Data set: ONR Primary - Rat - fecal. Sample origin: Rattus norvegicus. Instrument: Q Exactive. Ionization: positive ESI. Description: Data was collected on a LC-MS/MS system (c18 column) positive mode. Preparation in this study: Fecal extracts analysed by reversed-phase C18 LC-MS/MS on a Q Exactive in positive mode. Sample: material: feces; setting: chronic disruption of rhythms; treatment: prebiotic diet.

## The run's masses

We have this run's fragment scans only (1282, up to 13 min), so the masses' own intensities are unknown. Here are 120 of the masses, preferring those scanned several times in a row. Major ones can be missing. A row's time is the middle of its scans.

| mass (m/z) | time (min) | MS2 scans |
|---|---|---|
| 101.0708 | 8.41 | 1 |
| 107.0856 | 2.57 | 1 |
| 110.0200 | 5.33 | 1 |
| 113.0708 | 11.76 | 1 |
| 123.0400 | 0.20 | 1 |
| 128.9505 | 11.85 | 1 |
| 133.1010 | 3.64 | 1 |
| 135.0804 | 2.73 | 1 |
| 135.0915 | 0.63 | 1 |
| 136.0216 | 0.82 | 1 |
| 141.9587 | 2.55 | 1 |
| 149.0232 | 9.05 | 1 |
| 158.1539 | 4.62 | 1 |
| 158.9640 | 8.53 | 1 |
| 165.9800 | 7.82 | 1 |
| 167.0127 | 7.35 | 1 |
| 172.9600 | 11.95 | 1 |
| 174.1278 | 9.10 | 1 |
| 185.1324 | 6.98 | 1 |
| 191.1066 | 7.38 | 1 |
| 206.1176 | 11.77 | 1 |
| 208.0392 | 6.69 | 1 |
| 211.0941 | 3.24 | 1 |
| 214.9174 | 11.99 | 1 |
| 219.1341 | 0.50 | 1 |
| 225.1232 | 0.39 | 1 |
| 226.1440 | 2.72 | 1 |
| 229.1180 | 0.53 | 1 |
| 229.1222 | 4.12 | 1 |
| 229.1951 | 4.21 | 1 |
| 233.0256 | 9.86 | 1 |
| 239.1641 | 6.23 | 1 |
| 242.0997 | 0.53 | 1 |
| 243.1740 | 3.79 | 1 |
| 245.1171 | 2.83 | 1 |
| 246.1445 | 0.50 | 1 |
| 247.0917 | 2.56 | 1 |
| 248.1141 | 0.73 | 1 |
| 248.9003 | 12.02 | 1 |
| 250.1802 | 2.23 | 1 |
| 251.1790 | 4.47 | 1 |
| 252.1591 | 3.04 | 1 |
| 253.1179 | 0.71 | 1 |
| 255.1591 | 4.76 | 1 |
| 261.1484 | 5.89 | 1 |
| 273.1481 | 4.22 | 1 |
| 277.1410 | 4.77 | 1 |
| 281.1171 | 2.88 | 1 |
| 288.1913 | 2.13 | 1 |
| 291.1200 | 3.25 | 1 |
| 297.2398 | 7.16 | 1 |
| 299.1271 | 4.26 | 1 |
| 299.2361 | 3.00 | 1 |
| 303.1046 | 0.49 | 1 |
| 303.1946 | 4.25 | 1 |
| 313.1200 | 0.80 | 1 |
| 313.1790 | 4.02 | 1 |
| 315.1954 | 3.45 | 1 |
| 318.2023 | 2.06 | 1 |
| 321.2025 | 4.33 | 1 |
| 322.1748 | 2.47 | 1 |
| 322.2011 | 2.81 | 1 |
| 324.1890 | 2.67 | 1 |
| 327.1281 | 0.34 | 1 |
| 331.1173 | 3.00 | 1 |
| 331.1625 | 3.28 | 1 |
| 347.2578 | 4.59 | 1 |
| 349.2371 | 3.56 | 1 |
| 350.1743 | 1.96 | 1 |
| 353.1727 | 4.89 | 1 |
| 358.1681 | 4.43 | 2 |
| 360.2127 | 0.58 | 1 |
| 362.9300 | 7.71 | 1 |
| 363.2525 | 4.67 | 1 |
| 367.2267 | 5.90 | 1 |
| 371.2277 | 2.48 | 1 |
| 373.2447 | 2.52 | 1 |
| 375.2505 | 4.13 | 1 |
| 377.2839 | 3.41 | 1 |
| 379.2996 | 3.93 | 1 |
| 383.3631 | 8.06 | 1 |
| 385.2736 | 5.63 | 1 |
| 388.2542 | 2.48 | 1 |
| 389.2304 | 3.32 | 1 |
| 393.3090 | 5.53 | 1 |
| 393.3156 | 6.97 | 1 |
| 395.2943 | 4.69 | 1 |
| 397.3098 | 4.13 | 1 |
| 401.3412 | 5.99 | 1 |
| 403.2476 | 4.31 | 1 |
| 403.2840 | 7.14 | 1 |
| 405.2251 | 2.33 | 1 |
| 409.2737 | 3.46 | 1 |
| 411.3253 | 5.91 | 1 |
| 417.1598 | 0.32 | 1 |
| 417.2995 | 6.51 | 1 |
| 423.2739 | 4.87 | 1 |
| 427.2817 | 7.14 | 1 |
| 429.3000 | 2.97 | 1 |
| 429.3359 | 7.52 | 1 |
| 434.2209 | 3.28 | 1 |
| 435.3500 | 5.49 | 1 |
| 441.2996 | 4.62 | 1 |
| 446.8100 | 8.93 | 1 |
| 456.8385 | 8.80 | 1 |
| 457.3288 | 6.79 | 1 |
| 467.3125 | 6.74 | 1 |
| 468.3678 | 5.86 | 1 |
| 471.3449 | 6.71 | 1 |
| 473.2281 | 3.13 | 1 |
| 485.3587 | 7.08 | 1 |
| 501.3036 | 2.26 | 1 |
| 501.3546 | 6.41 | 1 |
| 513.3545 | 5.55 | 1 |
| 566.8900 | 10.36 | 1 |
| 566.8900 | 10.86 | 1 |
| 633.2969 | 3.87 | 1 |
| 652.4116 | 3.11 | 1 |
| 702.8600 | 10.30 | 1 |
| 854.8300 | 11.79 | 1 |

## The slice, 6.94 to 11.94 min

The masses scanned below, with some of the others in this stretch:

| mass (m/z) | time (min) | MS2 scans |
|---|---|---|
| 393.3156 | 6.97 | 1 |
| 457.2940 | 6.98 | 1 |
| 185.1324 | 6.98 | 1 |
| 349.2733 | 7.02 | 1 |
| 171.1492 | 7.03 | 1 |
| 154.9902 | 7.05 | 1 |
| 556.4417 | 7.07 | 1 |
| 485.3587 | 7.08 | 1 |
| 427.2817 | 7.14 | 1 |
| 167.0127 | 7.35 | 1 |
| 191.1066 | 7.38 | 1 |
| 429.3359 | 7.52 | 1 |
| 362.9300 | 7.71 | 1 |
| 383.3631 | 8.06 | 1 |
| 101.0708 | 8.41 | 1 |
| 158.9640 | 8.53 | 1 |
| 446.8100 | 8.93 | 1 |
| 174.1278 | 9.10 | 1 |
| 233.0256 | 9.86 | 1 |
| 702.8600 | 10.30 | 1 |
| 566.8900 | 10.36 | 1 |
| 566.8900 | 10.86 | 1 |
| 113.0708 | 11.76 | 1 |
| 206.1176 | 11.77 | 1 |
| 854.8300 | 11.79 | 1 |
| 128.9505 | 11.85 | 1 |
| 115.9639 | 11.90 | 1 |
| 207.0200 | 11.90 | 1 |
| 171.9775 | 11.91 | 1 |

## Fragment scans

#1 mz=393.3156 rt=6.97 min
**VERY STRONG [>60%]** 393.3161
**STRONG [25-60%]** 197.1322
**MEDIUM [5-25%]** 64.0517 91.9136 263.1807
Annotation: Tentative composition C28H41O+. (p = 0.52).
Chance of each structure for C28H40O [M+H]+:
- C=C(C=CC(C)C1CCC2C3=CC=C4CCCCC4(C)C3CCC21C)C(C)C=O, p=14%
- C=C1CCC(O)CC1=CC=C1C=CCC2(C)C1CCC2C(C)C=CC(=C)C(C)C, p=3%
- other, p=83%
Fragment ions:
- 197.1322 C15H17+ loss of C13H24O
- 263.1807 C20H23+ loss of C8H18O
- 393.3161 precursor

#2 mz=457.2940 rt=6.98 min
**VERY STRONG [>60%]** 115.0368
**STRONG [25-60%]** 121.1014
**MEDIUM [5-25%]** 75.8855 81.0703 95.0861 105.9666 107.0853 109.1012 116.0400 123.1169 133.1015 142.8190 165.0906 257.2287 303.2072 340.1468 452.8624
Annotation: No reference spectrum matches. No confident formula. Fragments with one fitting formula: 133.1015 C10H13+, 123.1169 C9H15+, 121.1014 C9H13+, 109.1012 C8H13+, 107.0853 C8H11+, 95.0861 C7H11+, 81.0703 C6H9+.

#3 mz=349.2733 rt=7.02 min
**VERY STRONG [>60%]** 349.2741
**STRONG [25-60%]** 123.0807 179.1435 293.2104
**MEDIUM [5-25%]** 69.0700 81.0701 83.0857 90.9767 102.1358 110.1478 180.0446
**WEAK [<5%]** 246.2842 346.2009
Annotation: C22H37O3+; most likely C22H36O3 as [M+H]+. No structure assigned. (p = 0.79).
Chance of each structure for C22H36O3 [M+H]+:
- 12,15-Epoxy-13,14-dimethyleicosa-10,12,14-trienoic acid, CCCCCc1oc(C=CCCCCCCCCC(=O)O)c(C)c1C, p=31%
- other, p=69%
Fragment ions:
- 69.0700 C5H9+
- 81.0701 C6H9+
- 83.0857 C6H11+
- 123.0807 C8H11O+
- 179.1435 C12H19O+ loss of C10H18O2
- 293.2104 C18H29O3+ loss of C4H8
- 349.2741 precursor

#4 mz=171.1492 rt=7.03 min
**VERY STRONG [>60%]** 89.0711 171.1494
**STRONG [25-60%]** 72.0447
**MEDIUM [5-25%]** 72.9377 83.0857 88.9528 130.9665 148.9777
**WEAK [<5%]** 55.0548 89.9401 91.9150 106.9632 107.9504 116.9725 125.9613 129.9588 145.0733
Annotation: [M+H]+ of C9H18N2O; best candidate, uncertain: 3-Cyclohexyl-1,1-dimethylurea, CN(C)C(=O)NC1CCCCC1. (p = 0.57).
Chance of each structure for C9H18N2O [M+H]+:
- 3-Cyclohexyl-1,1-dimethylurea, CN(C)C(=O)NC1CCCCC1, p=57%
- other, p=43%
Fragment ions:
- 55.0548 C4H7+ loss of C5H12N2O
- 72.0447 C3H6NO+ loss of C6H13N
- 83.0857 C6H11+ loss of C3H8N2O
- 89.0711 C3H9N2O+ loss of C6H10
- 171.1494 precursor

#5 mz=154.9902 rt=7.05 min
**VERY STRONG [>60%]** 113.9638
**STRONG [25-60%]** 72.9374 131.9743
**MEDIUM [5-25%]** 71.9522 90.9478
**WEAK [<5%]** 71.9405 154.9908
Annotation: Reads as inorganic or metal-containing ion. (p = 0.80)

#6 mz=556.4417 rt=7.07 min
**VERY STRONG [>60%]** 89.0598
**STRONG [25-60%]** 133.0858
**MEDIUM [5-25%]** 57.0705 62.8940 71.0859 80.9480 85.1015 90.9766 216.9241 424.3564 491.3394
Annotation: Likely Octaethylene glycol monododecyl ether, CCCCCCCCCCCCOCCOCCOCCOCCOCCOCCOCCOCCO or a close isomer (C28H58O9, [M+NH4]+). (p = 0.72).
Fragment ions:
- 57.0705 C4H9+
- 71.0859 C5H11+
- 85.1015 C6H13+
- 89.0598 C4H9O2+
- 133.0858 C6H13O3+

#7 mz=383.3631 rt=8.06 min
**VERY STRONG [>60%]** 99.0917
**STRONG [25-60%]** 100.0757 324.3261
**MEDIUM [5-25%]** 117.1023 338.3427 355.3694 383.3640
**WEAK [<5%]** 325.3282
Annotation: C23H47N2O2+; most likely C23H46N2O2 as [M+H]+. No structure assigned. (p = 0.96).
Fragment ions:
- 99.0917 C5H11N2+
- 100.0757 C5H10NO+
- 117.1023 C5H13N2O+
- 324.3261 C21H42NO+ loss of C2H5NO
- 338.3427 C22H44NO+ loss of CH3NO
- 355.3694 C22H47N2O+ loss of CO
- 383.3640 precursor

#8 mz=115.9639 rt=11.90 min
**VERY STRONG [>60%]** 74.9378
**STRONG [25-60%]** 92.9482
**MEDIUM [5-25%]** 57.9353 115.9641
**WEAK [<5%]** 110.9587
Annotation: Reads as inorganic or metal-containing ion. (p = 0.80)

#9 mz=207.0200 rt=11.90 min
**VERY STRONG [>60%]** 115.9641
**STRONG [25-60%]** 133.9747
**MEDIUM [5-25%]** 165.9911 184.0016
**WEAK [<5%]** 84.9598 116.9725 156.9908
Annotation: Reads as inorganic or metal-containing ion. This scan alone may not settle the call. (p = 0.78)

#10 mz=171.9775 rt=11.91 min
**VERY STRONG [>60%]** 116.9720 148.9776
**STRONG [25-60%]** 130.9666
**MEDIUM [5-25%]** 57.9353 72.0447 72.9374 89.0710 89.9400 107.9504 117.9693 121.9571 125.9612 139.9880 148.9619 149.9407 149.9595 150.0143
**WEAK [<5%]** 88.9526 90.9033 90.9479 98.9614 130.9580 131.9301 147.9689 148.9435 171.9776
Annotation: Reads as inorganic or metal-containing ion. (p = 0.80)

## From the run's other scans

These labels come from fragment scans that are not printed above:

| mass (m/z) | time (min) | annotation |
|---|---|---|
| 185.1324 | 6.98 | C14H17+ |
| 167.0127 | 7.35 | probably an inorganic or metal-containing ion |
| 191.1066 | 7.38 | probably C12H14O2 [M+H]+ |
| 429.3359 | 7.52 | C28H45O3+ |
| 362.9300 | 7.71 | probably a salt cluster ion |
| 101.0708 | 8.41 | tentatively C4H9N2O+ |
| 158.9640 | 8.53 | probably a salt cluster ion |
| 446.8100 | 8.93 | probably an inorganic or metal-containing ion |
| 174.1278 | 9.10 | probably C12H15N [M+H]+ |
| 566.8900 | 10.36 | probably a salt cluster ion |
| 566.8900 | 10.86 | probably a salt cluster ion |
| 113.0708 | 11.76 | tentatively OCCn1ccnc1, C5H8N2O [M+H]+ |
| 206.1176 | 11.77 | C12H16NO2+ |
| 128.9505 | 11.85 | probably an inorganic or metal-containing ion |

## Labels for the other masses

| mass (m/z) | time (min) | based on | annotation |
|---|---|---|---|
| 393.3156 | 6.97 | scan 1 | tentatively C28H41O+ |
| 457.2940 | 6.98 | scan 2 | unlabelled |
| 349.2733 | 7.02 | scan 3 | probably C22H36O3 [M+H]+ |
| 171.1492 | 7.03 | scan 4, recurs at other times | tentatively 3-Cyclohexyl-1,1-dimethylurea, C9H18N2O [M+H]+ (perhaps background, or a peak's tail) |
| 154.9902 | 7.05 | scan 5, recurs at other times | probably an inorganic or metal-containing ion (perhaps background, or a peak's tail) |
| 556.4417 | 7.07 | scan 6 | likely Octaethylene glycol monododecyl ether or an isomer, C28H58O9 [M+NH4]+, usually a lab contaminant |
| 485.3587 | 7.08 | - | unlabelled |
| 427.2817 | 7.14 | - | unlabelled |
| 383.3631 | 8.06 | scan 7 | probably C23H46N2O2 [M+H]+ |
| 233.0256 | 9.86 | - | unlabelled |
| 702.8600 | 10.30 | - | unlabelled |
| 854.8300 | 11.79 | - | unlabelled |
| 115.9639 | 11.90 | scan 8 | probably an inorganic or metal-containing ion |
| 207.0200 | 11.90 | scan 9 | probably an inorganic or metal-containing ion |
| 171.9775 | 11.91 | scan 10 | probably an inorganic or metal-containing ion |